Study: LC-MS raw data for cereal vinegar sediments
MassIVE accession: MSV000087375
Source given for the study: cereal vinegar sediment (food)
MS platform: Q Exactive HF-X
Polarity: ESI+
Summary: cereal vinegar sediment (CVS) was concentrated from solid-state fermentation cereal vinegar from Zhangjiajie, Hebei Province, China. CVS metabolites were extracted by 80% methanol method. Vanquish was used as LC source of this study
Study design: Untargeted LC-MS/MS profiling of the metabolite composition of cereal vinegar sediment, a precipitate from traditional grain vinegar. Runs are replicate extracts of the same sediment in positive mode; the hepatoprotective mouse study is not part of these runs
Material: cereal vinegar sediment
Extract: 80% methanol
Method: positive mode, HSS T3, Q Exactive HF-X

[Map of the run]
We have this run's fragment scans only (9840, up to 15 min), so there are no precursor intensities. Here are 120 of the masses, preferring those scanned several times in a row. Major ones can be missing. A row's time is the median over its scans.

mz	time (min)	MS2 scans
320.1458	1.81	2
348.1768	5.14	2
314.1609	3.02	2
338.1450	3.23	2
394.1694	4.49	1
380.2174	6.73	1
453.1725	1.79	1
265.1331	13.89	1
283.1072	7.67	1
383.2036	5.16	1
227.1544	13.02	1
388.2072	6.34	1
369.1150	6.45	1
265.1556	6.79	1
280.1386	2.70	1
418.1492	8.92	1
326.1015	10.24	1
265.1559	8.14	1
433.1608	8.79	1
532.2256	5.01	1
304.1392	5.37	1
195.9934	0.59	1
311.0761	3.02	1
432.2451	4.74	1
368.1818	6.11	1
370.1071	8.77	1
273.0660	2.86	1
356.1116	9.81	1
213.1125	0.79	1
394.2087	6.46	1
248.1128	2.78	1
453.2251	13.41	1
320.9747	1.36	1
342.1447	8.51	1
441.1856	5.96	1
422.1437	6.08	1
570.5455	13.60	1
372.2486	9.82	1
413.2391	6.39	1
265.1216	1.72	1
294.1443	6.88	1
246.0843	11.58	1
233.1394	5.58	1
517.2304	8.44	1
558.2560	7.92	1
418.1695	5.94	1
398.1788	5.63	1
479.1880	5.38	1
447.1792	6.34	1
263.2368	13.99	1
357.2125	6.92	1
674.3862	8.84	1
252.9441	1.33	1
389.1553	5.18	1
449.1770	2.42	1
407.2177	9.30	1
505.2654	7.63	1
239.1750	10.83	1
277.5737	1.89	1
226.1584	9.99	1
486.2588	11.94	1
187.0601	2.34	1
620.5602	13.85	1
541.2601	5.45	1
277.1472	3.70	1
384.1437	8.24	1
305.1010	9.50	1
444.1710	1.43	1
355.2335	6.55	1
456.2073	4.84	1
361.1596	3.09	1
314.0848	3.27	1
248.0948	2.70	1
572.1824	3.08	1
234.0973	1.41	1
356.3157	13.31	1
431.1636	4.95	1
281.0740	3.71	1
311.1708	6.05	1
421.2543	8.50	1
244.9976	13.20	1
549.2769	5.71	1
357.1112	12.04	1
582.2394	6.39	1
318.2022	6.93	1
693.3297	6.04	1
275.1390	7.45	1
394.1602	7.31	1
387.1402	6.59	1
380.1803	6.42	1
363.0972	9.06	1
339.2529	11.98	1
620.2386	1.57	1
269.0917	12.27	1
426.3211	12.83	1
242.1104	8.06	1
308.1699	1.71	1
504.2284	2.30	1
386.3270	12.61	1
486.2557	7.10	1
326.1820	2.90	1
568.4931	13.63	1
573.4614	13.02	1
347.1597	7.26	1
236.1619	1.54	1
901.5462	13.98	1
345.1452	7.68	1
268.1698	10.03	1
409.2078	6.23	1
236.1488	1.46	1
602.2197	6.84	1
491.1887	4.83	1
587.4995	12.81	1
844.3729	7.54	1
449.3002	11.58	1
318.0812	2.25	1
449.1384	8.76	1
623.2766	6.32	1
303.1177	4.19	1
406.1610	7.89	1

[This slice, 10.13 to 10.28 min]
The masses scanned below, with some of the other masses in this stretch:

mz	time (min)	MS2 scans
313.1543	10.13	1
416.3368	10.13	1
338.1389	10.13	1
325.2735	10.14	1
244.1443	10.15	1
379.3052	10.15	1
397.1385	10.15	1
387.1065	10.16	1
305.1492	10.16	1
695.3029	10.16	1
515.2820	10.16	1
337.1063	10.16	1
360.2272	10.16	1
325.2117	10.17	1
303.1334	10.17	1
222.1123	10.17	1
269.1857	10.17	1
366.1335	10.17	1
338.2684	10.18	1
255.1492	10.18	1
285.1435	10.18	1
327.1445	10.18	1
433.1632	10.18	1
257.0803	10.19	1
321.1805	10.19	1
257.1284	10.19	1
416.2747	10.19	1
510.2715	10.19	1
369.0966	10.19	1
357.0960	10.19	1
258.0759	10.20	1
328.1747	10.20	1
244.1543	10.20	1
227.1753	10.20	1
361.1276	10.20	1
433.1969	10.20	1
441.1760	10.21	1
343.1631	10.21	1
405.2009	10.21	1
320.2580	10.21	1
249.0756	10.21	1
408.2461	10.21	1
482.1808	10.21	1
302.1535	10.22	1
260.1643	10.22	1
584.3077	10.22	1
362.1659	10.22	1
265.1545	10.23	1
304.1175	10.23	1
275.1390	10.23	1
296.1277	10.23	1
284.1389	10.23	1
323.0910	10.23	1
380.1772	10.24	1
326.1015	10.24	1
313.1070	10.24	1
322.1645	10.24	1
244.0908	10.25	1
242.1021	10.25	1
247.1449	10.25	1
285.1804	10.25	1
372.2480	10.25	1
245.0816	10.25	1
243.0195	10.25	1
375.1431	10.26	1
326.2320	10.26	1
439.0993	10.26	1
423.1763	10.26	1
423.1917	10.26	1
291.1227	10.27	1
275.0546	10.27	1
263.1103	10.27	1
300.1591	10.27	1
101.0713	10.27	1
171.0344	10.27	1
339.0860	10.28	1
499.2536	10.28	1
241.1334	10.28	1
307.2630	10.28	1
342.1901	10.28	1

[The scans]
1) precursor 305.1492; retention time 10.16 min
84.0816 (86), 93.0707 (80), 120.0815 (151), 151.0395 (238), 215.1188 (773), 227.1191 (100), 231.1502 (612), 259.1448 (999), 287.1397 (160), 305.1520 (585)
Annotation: Assigned product ions: 259.1448 C15H19N2O2+, 215.1188 C13H15N2O+. The ion is C16H21N2O4+.

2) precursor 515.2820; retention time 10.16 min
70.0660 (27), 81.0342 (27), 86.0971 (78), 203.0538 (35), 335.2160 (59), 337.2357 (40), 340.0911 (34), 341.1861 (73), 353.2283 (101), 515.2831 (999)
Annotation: Low-mass fragments fit 86.0971 C5H12N+, 81.0342 C5H5O+, 70.0660 C4H8N+. Possible markers: 86.0971 (leucine or isoleucine immonium), 70.0660 (proline immonium). Formula: undetermined. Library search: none.

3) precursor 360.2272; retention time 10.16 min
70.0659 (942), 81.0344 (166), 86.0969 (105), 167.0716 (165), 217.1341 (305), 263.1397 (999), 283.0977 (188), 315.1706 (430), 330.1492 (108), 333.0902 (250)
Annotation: Reads as metal adduct ion.

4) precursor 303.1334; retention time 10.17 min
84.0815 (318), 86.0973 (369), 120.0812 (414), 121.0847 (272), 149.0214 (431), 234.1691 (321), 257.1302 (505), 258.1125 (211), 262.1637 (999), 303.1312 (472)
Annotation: Mass differences fit CH3NO to 258.1125, CH2O2 to 257.1302. Ion formula probably C16H19N2O4+. A better scan would help confirm this.

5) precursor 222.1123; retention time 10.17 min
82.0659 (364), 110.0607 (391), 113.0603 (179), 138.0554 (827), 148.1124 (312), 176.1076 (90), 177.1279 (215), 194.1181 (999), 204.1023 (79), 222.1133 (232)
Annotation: The ion is C12H16NO3+.

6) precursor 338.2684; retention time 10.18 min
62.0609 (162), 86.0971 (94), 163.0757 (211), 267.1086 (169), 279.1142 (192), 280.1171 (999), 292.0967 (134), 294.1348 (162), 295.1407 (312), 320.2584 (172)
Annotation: Mass differences fit H2O to 320.2584. Ion formula probably C20H36NO3+.

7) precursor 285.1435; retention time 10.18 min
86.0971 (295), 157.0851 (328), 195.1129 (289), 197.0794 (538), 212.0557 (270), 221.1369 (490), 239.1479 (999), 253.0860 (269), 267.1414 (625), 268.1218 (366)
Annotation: Low-mass fragments fit 86.0971 C5H12N+. Possible markers: 86.0971 (leucine or isoleucine immonium). Formula: undetermined. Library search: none.

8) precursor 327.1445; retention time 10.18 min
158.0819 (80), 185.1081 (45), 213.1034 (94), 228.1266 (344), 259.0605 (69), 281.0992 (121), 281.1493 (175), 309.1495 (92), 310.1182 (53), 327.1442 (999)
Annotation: Reads as metal adduct ion.

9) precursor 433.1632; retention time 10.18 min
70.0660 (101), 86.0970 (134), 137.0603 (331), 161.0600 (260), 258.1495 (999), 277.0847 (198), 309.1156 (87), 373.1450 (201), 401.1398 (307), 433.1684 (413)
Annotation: Mass differences fit CH4O to 401.1398, C2H4O2 to 373.1450. Low-mass fragments fit 137.0603 C8H9O2+, 86.0970 C5H12N+. Tentative formulas, best first: C20H26N4O5P+, score 0.10. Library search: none.

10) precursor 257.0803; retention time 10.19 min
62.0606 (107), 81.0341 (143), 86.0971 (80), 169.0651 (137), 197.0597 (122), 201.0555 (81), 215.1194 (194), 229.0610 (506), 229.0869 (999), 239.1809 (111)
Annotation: Mass differences fit CO to 229.0869, C2H4O2 to 197.0597. Low-mass fragments fit 86.0971 C5H12N+, 81.0341 C5H5O+, 62.0606 C2H8NO+. Formula: undetermined. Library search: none.

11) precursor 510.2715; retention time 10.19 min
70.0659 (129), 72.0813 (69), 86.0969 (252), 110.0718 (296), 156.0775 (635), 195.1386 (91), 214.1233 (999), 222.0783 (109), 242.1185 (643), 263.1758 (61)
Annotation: Low-mass fragments fit 156.0775 C6H10N3O2+, 110.0718 C5H8N3+, 86.0969 C5H12N+, 72.0813 C4H10N+, 70.0659 C4H8N+. Possible markers: 110.0718 (histidine immonium), 86.0969 (leucine or isoleucine immonium). Tentative formulas, best first: C27H36N5O5+, score 0.16. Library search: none.

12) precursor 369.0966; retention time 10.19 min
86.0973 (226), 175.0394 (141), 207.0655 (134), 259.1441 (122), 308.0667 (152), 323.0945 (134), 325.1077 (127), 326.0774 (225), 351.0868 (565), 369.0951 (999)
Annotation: Mass differences fit H2O to 351.0868, CO2 to 325.1077. Low-mass fragments fit 86.0973 C5H12N+. Possible markers: 86.0973 (leucine or isoleucine immonium). Formula: undetermined. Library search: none.

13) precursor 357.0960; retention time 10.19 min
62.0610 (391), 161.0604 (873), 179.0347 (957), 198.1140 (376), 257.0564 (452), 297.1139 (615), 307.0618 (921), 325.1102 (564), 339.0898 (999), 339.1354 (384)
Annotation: Formula: undetermined. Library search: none.

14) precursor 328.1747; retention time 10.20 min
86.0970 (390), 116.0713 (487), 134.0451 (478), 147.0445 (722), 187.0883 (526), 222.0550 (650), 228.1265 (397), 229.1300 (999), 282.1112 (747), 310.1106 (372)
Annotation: Low-mass fragments fit 116.0713 C5H10NO2+, 86.0970 C5H12N+. Possible markers: 86.0970 (leucine or isoleucine immonium). Formula: undetermined. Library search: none.

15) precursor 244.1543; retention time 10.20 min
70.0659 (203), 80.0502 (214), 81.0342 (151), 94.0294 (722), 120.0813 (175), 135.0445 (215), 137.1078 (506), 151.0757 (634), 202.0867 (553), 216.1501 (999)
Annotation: Ion formula probably C12H22NO4+.

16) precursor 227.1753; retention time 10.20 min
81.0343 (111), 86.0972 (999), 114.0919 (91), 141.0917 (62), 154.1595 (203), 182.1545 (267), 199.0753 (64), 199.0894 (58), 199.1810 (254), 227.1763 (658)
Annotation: Assigned ions: 182.1545 C11H20NO+, 86.0972 C5H12N+. C12H23N2O2+; most likely C12H22N2O2 as [M+H]+. No structure assigned. Class: Carboxylic acids and derivatives.
Candidates, with the chance of each:
Cyclo(L-leucyl-leucyl), CC(C)CC1NC(=O)C(CC(C)C)NC1=O as [M+H]+ 0.34
Leucylleucine, CC(C)CC(N)C(=O)NC(CC(C)C)C(=O)O as [M+H-H2O]+ 0.05
Cyclo-(Leu-Ile), CCC(C)C1N=C(O)C(CC(C)C)N=C1O as [M+H]+ 0.05
other 0.56

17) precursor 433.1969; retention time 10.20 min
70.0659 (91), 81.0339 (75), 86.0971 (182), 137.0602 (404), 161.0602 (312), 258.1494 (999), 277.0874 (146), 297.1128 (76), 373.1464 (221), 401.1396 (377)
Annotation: Low-mass fragments fit 86.0971 C5H12N+, 81.0339 C5H5O+, 70.0659 C4H8N+. Possible markers: 86.0971 (leucine or isoleucine immonium). Formula: undetermined. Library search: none.

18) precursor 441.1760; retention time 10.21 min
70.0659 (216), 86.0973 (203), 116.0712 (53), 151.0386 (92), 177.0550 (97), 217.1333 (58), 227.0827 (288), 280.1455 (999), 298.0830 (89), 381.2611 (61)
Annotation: Low-mass fragments fit 116.0712 C5H10NO2+, 86.0973 C5H12N+, 70.0659 C4H8N+. Possible markers: 86.0973 (leucine or isoleucine immonium), 70.0659 (proline immonium). Formula: undetermined. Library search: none.

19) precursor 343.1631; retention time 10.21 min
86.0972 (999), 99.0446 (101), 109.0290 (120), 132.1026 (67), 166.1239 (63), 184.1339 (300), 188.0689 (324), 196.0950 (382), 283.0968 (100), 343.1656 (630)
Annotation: Low-mass fragments fit 166.1239 C10H16NO+, 132.1026 C6H14NO2+, 109.0290 C6H5O2+, 99.0446 C5H7O2+, 86.0972 C5H12N+. Possible markers: 86.0972 (leucine or isoleucine immonium). Formula: undetermined. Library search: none.

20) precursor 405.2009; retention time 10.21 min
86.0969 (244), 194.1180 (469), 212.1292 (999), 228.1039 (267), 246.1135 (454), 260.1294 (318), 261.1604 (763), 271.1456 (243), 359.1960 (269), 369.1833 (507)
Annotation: Low-mass fragments fit 86.0969 C5H12N+. Possible markers: 86.0969 (leucine or isoleucine immonium). Tentative formulas, best first: C21H29N2O6+, score 0.49. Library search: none.

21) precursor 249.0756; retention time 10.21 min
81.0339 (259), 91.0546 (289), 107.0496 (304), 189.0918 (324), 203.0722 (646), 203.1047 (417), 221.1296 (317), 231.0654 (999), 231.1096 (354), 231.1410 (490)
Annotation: Mass differences fit H2O to 231.0654, CH2O2 to 203.0722. Low-mass fragments fit 107.0496 C7H7O+, 91.0546 C7H7+, 81.0339 C5H5O+. Possible markers: 91.0546 (benzyl or tropylium). Formula: undetermined. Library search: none.

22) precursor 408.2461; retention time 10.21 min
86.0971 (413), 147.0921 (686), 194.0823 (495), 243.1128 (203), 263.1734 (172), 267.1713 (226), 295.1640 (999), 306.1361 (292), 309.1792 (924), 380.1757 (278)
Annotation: Ion formula probably C19H35N3NaO5+. This ion alone may not settle the call.

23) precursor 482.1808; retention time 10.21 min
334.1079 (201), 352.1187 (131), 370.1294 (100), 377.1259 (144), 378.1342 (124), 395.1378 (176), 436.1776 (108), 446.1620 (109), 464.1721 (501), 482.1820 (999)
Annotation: The ion is C26H28NO8+.

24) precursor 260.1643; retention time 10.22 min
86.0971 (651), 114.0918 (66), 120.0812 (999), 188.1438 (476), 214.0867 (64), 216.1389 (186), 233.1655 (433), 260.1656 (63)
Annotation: The ion is C16H22NO2+. Class: Carboxylic acids and derivatives.

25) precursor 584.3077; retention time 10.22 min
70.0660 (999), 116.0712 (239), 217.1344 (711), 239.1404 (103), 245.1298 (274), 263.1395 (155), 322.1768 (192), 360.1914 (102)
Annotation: C30H42N5O7+; most likely C30H41N5O7 as [M+H]+. No structure assigned. Class: Polypeptides.
Candidates for C30H41N5O7 [M+H]+, with the chance of each:
CCC(C)C(NC(=O)C1CCC(=O)N1)C(=O)N1CCCC1C(=O)NC(Cc1ccccc1)C(=O)N1CCCC1C(=O)O (in silico) 0.12
other 0.88

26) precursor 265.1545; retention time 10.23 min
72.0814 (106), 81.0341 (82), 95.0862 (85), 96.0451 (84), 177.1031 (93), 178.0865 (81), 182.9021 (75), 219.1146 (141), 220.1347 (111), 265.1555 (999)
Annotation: The ion is C14H21N2O3+.

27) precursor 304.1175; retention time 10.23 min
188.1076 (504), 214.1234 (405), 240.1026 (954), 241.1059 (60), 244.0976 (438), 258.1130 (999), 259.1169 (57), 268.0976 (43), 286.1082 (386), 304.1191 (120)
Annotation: Peaks explained: 258.1130 C15H16NO3+, 240.1026 C15H14NO2+, 188.1076 C12H14NO+. C16H18NO5+; most likely C16H17NO5 as [M+H]+. No structure assigned.

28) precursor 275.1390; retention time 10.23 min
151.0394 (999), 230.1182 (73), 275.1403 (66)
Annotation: Ion formula probably C15H19N2O3+.

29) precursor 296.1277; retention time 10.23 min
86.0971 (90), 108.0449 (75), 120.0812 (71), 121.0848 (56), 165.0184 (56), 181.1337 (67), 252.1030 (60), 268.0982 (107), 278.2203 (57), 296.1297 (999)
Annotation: Mass differences fit C2H4 to 268.0982. Ion formula probably C18H18NO3+.

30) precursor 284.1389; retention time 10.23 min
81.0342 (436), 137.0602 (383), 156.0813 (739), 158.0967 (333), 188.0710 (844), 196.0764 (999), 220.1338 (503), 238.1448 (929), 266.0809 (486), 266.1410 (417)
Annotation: C16H18N3O2+; most likely C16H17N3O2 as [M+H]+. No structure assigned.
Candidates for C16H17N3O2 [M+H]+, with the chance of each:
CC1c2[nH]c3ccccc3c2CC2C(=O)N(C)CC(=O)N21 0.16
other 0.84

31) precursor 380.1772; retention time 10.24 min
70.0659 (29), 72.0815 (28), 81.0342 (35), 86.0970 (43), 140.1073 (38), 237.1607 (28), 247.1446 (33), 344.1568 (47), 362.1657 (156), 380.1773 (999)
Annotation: Mass differences fit 2 H2O to 344.1568. Low-mass fragments fit 140.1073 C8H14NO+, 86.0970 C5H12N+, 81.0342 C5H5O+, 72.0815 C4H10N+, 70.0659 C4H8N+. Possible markers: 86.0970 (leucine or isoleucine immonium), 70.0659 (proline immonium). Formula: undetermined. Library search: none.

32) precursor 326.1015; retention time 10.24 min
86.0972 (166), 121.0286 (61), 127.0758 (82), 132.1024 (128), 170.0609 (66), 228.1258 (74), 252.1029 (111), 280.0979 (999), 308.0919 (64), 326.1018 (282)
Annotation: Mass differences fit CH2O2 to 280.0979, C2H2O3 to 252.1029. C18H16NO5+; most likely C18H15NO5 as [M+H]+. No structure assigned.

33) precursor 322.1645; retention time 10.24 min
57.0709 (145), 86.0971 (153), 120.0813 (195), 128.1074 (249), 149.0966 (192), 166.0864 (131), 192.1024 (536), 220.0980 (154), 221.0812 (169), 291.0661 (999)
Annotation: Low-mass fragments fit 149.0966 C10H13O+, 128.1074 C7H14NO+, 120.0813 C8H10N+, 86.0971 C5H12N+. Possible markers: 120.0813 (phenylalanine immonium), 86.0971 (leucine or isoleucine immonium). Formula: undetermined. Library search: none.

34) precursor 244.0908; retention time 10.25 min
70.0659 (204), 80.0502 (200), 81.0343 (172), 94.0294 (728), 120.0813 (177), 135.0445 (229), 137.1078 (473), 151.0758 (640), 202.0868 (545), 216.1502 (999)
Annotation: Low-mass fragments fit 80.0502 C5H6N+. Formula: undetermined. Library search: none.

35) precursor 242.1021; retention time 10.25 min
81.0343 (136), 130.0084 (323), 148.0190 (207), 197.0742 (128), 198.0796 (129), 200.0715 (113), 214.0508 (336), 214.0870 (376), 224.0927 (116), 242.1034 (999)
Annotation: Mass differences fit H2O to 224.0927. Low-mass fragments fit 81.0343 C5H5O+. Formula: undetermined. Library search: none.

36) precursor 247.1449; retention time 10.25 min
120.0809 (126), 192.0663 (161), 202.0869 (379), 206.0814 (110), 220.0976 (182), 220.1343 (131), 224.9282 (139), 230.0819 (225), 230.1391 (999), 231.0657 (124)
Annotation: Mass differences fit HCN to 220.1343. Ion formula probably C14H19N2O2+. This ion alone may not settle the call.

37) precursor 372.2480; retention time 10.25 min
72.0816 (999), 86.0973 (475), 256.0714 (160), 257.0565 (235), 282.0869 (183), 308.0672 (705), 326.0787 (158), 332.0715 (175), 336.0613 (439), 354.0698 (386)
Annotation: Ion formula probably C18H34N3O5+. Some main peaks are unassigned, so the spectrum may be mixed.

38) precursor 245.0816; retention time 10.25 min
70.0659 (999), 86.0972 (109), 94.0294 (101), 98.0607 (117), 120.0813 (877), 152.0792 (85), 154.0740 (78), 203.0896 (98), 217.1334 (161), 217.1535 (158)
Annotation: Low-mass fragments fit 98.0607 C5H8NO+, 94.0294 C5H4NO+, 86.0972 C5H12N+, 70.0659 C4H8N+. Possible markers: 70.0659 (proline immonium). Formula: undetermined. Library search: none.

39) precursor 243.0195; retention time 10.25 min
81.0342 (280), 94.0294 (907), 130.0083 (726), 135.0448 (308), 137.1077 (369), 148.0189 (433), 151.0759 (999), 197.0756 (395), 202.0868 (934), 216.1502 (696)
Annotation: Low-mass fragments fit 94.0294 C5H4NO+. Formula: undetermined. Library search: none.

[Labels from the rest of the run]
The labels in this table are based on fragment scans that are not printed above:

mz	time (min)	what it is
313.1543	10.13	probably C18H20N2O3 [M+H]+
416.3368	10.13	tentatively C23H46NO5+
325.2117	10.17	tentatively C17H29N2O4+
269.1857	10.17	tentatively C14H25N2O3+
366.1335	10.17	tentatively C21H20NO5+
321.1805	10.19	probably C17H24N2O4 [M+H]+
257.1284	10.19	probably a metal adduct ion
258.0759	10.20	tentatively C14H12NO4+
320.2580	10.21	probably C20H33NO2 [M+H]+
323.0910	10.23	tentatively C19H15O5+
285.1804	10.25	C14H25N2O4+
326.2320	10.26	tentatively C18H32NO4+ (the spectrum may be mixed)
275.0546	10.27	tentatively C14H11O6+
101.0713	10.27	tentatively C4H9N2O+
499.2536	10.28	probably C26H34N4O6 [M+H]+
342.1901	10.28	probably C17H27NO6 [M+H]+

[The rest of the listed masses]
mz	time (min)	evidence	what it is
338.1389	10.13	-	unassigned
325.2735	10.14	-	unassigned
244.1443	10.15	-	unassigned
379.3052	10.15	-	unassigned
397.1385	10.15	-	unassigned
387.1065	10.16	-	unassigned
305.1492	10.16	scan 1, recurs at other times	C16H21N2O4+ (perhaps background, or a peak's tail)
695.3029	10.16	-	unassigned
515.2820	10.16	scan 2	unassigned
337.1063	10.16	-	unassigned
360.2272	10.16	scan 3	probably a metal adduct ion
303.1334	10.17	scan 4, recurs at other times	tentatively C16H19N2O4+ (perhaps background, or a peak's tail)
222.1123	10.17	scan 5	C12H16NO3+
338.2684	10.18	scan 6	tentatively C20H36NO3+
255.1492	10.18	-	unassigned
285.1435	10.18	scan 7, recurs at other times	unassigned (perhaps background, or a peak's tail)
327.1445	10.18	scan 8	probably a metal adduct ion
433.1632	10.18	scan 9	unassigned
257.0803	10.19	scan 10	unassigned
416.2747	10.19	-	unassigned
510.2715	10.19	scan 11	unassigned
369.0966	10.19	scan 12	unassigned
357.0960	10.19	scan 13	unassigned
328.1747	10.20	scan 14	unassigned
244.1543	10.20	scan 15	tentatively C12H22NO4+
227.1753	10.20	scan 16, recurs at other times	probably C12H22N2O2 [M+H]+ (perhaps background, or a peak's tail)
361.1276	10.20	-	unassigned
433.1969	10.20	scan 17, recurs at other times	unassigned (perhaps background, or a peak's tail)
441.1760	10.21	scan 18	unassigned
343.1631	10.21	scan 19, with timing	probably [M+Na]+ of the molecule that gives 321.1805 (C17H24N2O4)
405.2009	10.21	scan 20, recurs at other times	unassigned (perhaps background, or a peak's tail)
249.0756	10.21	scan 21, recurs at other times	unassigned (perhaps background, or a peak's tail)
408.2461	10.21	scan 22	tentatively C19H35N3NaO5+
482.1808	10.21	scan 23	C26H28NO8+
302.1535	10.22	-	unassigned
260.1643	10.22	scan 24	C16H22NO2+
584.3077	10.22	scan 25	probably C30H41N5O7 [M+H]+
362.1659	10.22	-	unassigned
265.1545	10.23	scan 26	C14H21N2O3+
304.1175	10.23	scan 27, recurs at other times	probably C16H17NO5 [M+H]+ (perhaps background, or a peak's tail)
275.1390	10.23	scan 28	tentatively C15H19N2O3+
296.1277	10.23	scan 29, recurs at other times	tentatively C18H18NO3+ (perhaps background, or a peak's tail)
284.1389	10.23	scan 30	probably C16H17N3O2 [M+H]+
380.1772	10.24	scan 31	unassigned
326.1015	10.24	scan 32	probably C18H15NO5 [M+H]+
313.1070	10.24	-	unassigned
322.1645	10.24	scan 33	unassigned
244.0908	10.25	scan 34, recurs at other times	unassigned (perhaps background, or a peak's tail)
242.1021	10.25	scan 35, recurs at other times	unassigned (perhaps background, or a peak's tail)
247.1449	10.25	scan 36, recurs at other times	tentatively C14H19N2O2+ (perhaps background, or a peak's tail)
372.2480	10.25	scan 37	tentatively C18H34N3O5+ (the spectrum may be mixed)
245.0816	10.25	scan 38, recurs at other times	unassigned (perhaps background, or a peak's tail)
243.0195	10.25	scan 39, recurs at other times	unassigned (perhaps background, or a peak's tail)
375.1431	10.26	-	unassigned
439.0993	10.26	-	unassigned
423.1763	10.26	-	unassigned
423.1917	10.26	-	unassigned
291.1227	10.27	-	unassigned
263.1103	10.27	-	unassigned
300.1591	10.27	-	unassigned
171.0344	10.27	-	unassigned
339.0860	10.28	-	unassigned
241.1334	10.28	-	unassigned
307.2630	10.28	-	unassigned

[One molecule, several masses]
- At 10.19 min, 2 masses probably come from one molecule, C17H24N2O4: 321.1805 [M+H]+ and 343.1631 [M+Na]+.